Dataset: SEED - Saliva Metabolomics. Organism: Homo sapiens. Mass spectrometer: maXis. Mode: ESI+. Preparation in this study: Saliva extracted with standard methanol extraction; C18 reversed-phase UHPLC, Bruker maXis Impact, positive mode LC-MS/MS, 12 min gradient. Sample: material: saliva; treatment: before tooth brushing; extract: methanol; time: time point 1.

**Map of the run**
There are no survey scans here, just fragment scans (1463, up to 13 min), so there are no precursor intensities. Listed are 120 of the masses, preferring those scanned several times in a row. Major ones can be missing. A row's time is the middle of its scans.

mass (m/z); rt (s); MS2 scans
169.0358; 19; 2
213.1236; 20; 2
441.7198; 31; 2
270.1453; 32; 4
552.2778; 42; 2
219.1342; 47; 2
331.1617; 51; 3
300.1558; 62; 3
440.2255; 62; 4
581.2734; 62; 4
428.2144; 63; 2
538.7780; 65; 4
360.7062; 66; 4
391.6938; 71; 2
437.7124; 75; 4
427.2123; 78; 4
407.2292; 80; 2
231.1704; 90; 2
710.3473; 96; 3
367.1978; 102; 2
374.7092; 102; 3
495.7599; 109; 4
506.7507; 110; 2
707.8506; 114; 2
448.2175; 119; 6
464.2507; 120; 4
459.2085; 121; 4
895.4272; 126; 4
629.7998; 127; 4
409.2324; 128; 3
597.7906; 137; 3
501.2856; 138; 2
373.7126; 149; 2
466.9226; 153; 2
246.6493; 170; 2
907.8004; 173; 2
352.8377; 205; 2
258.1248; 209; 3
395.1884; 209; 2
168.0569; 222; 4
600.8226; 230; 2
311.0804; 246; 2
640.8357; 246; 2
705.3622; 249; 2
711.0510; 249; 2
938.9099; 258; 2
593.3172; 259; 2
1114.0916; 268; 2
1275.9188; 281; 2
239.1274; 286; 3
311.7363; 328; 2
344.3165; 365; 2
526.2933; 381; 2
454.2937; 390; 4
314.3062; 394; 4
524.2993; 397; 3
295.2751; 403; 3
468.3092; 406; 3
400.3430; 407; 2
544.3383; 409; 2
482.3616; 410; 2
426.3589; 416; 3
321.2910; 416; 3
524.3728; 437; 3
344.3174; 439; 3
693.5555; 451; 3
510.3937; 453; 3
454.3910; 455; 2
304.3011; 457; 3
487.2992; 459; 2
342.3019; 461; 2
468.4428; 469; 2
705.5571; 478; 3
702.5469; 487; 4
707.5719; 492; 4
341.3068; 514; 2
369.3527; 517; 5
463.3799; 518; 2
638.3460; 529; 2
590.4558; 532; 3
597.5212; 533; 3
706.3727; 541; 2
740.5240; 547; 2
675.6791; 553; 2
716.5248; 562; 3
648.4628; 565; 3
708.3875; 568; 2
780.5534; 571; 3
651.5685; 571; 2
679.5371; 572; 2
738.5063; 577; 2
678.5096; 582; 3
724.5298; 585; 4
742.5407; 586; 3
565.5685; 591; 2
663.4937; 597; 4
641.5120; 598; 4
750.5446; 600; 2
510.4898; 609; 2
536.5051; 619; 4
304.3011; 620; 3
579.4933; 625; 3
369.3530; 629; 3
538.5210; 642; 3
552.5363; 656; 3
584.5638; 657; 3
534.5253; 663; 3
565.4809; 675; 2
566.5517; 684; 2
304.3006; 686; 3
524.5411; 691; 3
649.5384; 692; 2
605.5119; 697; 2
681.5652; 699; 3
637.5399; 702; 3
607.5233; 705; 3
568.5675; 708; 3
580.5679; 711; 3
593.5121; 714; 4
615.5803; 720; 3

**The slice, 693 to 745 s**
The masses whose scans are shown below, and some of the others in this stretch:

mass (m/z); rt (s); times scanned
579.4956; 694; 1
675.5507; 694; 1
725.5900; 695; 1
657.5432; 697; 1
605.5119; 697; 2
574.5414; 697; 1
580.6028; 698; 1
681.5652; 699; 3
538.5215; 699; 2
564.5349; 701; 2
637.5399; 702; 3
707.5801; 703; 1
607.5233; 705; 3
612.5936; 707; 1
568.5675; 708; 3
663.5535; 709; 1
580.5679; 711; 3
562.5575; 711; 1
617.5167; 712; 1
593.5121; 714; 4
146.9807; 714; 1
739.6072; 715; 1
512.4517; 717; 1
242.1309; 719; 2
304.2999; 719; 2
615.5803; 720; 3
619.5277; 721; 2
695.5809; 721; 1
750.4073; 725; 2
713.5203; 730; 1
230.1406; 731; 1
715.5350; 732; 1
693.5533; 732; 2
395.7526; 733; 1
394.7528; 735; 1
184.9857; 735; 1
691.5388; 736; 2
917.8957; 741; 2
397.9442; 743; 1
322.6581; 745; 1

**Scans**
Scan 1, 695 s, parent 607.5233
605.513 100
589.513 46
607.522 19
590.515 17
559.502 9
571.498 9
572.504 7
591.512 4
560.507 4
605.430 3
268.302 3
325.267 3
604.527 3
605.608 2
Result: Reads as inorganic or metal-containing ion.

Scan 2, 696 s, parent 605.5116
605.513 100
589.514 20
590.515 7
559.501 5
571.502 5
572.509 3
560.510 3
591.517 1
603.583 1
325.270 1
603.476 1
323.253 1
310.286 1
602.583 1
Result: Reads as inorganic or metal-containing ion.

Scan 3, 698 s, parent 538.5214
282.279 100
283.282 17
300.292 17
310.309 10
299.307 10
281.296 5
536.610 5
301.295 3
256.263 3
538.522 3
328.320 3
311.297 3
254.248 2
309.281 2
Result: Candidate ion formulas, none certain: C34H68NO3+ 0.46. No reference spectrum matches.

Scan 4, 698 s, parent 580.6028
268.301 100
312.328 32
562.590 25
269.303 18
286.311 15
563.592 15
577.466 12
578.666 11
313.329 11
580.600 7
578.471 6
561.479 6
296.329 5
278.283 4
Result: Candidate ion formulas, none certain: C38H78NO2+ 0.89. Top candidate: [M+H]+ of C38H77NO2. Under C38H78NO2+: assigned product ions: 312.328 C20H42NO+, 286.311 C18H40NO+, 268.301 C18H38N+. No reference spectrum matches.

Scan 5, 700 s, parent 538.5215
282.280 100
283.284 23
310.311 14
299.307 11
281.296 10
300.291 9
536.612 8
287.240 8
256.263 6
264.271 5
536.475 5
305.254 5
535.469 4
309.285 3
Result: Candidate ion formulas, none certain: C34H68NO3+ 0.45. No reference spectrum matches.

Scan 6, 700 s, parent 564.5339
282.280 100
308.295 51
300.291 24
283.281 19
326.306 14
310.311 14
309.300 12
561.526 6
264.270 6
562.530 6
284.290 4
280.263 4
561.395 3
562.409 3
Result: Likely formula C36H69NO3 ([M+H]+, ion C36H70NO3+). Likely class: Fatty Acyls.
Assigned peaks:
  m/z 264.270 C18H34N+
  m/z 282.280 C18H36NO+
  m/z 300.291 C18H38NO2+
  m/z 308.295 C20H38NO+
  m/z 310.311 C20H40NO+
  m/z 326.306 C20H40NO2+
Chance of each structure for C36H69NO3 [M+H]+:
  CCCCCCCCC=CCCCCCCCC(=O)OCCNC(=O)CCCCCCCCCCCCCCC (in silico), p=0.10
  CCCCCCCCC=CCCCCCCCC(=O)NCCOC(=O)CCCCCCCCCCCCCCC (in silico), p=0.09
  N-hexadecanoyl-N-(2-hydroxyethyl)octadec-9-enamide, CCCCCCCCC=CCCCCCCCC(=O)N(CCO)C(=O)CCCCCCCCCCCCCCC, p=0.05
  none of these, p=0.76

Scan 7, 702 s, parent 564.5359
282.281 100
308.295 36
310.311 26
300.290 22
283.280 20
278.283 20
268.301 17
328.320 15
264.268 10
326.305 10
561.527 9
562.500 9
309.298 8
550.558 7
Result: Candidate ion formulas, none certain: C36H70NO3+ 0.77. Top candidate: [M+H]+ of C36H69NO3. Under C36H70NO3+: peaks explained: 326.305 C20H40NO2+, 310.311 C20H40NO+, 308.295 C20H38NO+, 300.290 C18H38NO2+, 282.281 C18H36NO+, 268.301 C18H38N+, 264.268 C18H34N+. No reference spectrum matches.

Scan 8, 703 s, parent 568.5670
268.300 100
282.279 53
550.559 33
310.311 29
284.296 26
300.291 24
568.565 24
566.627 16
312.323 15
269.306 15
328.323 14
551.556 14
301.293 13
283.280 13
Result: Ion formula probably C36H74NO3+. A better scan would help confirm this.
Assigned peaks:
  m/z 268.300 C18H38N+
  m/z 282.279 C18H36NO+
  m/z 284.296 C18H38NO+
  m/z 300.291 C18H38NO2+
  m/z 310.311 C20H40NO+
  m/z 328.323 C20H42NO2+
  m/z 550.559 C36H72NO2+ loss of H2O
  m/z 568.565 precursor

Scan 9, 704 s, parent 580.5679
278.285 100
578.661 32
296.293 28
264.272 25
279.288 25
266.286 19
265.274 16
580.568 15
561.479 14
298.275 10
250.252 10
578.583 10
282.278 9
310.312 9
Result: Probably Cer 37:1;O2, C37H73NO3, as [M+H]+.

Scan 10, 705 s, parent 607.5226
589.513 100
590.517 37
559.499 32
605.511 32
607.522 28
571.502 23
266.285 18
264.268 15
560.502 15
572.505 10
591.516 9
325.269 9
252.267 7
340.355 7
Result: Reads as inorganic or metal-containing ion.

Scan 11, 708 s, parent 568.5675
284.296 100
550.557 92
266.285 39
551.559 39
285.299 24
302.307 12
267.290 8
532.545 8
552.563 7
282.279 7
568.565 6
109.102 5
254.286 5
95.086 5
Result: C36H73NO3, [M+H]+: Cer 36:0;O2 or an isomer (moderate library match).
Assigned peaks:
  m/z 266.285 C18H36N+
  m/z 284.296 C18H38NO+
  m/z 302.307 C18H40NO2+
  m/z 532.545 C36H70NO+ loss of 2 H2O
  m/z 550.557 C36H72NO2+ loss of H2O
  m/z 568.565 precursor

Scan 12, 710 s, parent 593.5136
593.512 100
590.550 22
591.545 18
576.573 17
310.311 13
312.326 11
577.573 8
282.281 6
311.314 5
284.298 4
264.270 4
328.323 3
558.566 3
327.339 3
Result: Reads as inorganic or metal-containing ion. A better scan would help confirm this.

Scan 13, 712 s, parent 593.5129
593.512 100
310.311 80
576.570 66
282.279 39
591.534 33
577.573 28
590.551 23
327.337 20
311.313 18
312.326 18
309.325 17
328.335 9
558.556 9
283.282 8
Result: Reads as inorganic or metal-containing ion. A better scan would help confirm this.

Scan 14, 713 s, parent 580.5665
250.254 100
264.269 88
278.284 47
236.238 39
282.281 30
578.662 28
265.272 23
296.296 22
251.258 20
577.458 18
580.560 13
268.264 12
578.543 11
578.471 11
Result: [M+H]+ of Cer 37:1;O2, C37H73NO3 (rule-based lipid annotation).
Assigned peaks:
  m/z 236.238 C16H30N+
  m/z 250.254 C17H32N+
  m/z 264.269 C18H34N+
  m/z 268.264 C17H34NO+
  m/z 278.284 C19H36N+
  m/z 282.281 C18H36NO+
  m/z 296.296 C19H38NO+

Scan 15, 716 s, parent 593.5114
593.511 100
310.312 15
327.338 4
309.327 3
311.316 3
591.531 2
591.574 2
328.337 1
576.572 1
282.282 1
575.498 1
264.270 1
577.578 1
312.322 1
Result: Reads as inorganic or metal-containing ion. A better scan would help confirm this.

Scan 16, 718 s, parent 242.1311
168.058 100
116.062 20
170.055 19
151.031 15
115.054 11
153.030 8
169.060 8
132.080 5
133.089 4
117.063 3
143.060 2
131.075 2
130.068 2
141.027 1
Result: threo-Dihydrobupropion, CC(NC(C)(C)C)C(O)c1cccc(Cl)c1 or a close isomer (C13H20ClNO, [M+H]+). Likely class: Benzene and substituted derivatives.
Assigned peaks:
  m/z 115.054 C9H7+
  m/z 116.062 C9H8+•
  m/z 168.058 C9H11ClN+ loss of C4H10O
Chance of each structure for C13H20ClNO [M+H]+:
  threo-Dihydrobupropion, CC(NC(C)(C)C)C(O)c1cccc(Cl)c1, p=0.46
  none of these, p=0.54

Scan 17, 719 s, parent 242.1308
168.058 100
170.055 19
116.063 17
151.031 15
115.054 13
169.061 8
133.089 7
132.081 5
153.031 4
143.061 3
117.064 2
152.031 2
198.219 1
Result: threo-Dihydrobupropion, CC(NC(C)(C)C)C(O)c1cccc(Cl)c1 or a close isomer (C13H20ClNO, [M+H]+). Likely class: Benzene and substituted derivatives.
Assigned peaks:
  m/z 115.054 C9H7+
  m/z 116.063 C9H8+•
  m/z 132.081 C9H10N+
  m/z 168.058 C9H11ClN+ loss of C4H10O
Chance of each structure for C13H20ClNO [M+H]+:
  threo-Dihydrobupropion, CC(NC(C)(C)C)C(O)c1cccc(Cl)c1, p=0.46
  none of these, p=0.54

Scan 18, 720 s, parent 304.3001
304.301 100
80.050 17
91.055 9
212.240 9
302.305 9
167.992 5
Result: Ion formula C21H38N+; adduct and structure open.
Assigned peaks:
  m/z 80.050 C5H6N+
  m/z 91.055 C7H7+
  m/z 304.301 precursor

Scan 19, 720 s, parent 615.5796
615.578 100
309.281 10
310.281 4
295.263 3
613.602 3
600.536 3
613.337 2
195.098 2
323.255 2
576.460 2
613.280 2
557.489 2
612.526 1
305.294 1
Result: Ion formula probably C38H76N2NaO2+. This ion alone may not settle the call.

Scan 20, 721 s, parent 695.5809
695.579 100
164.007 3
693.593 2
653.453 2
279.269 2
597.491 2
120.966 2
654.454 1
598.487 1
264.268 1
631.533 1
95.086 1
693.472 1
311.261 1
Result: Small ions: 95.086 C7H11+. No formula scored well. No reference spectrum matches.

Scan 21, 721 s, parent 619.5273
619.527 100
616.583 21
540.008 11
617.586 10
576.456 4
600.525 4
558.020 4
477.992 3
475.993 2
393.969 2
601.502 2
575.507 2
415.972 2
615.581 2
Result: Reads as inorganic or metal-containing ion. A better scan would help confirm this.

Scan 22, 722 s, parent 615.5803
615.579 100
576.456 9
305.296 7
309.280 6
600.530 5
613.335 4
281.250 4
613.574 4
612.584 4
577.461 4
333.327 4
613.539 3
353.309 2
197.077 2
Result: Ion formula probably C38H76N2NaO2+. This ion alone may not settle the call.

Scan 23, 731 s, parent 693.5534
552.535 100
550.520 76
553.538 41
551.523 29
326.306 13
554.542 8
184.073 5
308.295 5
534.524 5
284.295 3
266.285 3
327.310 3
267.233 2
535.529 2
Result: Ion formula C37H78N2O7P+; adduct and structure open.
Assigned peaks:
  m/z 184.073 C5H15NO4P+
  m/z 308.295 C20H38NO+
  m/z 326.306 C20H40NO2+
  m/z 534.524 C35H68NO2+
  m/z 550.520 C35H68NO3+
  m/z 552.535 C35H70NO3+

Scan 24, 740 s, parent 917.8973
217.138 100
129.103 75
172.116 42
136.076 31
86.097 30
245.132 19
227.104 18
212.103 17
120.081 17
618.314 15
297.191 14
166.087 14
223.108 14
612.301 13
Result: Small ions: 129.103 C6H13N2O+, 120.081 C8H10N+, 86.097 C5H12N+. Possible markers: 120.081 (phenylalanine immonium), 86.097 (leucine or isoleucine immonium). No formula scored well. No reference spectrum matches.

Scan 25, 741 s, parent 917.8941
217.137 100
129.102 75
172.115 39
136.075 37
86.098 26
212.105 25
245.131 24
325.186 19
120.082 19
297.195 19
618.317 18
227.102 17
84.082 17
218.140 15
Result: Small ions: 120.082 C8H10N+, 84.082 C5H10N+. Possible markers: 120.082 (phenylalanine immonium), 84.082 (lysine or pipecolate immonium). No formula scored well. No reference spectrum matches.

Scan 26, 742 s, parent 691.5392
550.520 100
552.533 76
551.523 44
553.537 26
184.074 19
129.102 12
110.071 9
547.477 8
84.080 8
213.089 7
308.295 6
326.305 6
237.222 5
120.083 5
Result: Ion formula probably C37H76N2O7P+.
Assigned peaks:
  m/z 84.080 C5H10N+
  m/z 129.102 C6H13N2O+
  m/z 184.074 C5H15NO4P+
  m/z 213.089 C7H18O5P+
  m/z 237.222 C16H29O+
  m/z 308.295 C20H38NO+
  m/z 326.305 C20H40NO2+
  m/z 550.520 C35H68NO3+

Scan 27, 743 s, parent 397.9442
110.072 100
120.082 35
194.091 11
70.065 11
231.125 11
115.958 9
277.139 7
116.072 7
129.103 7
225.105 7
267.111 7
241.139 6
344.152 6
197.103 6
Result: Small ions: 129.103 C6H13N2O+, 120.082 C8H10N+, 116.072 C5H10NO2+, 110.072 C5H8N3+, 70.065 C4H8N+. Possible markers: 120.082 (phenylalanine immonium), 110.072 (histidine immonium). No formula scored well. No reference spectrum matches.

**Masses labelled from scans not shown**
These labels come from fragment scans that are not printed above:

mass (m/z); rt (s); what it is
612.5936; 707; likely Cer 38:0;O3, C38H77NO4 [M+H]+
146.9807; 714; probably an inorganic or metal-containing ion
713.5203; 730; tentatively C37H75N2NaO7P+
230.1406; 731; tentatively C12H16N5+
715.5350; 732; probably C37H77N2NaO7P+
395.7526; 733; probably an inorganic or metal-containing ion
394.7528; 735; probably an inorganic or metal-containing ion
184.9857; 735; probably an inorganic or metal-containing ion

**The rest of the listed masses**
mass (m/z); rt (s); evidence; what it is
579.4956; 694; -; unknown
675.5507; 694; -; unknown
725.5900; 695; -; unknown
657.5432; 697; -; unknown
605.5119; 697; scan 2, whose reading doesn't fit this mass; unknown
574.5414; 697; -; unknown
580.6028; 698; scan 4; unknown
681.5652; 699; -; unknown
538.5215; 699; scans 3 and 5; unknown
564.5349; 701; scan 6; probably C36H69NO3 [M+H]+
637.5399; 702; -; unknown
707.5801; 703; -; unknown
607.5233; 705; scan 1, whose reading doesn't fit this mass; unknown
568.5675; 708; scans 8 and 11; tentatively Cer 36:0;O2 or an isomer, C36H73NO3 [M+H]+
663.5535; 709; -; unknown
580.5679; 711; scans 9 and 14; likely Cer 37:1;O2, C37H73NO3 [M+H]+
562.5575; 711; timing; probably [M+H-H2O]+ of the molecule that gives 580.5679 (likely Cer 37:1;O2)
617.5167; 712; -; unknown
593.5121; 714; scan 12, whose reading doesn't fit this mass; unknown
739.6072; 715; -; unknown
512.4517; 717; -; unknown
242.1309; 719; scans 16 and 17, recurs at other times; threo-Dihydrobupropion or an isomer, C13H20ClNO [M+H]+ (perhaps background, or a peak's tail)
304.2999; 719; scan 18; C21H38N+
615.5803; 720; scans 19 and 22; tentatively C38H76N2NaO2+
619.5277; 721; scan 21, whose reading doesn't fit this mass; unknown
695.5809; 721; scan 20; unknown
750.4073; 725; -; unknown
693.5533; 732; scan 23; C37H78N2O7P+
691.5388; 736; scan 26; tentatively C37H76N2O7P+
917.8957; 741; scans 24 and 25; unknown
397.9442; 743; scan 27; unknown
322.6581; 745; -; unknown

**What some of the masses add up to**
- At 711 s, 2 masses probably come from one molecule, likely Cer 37:1;O2 (C37H73NO3): 580.5679 [M+H]+ and 562.5575 [M+H-H2O]+.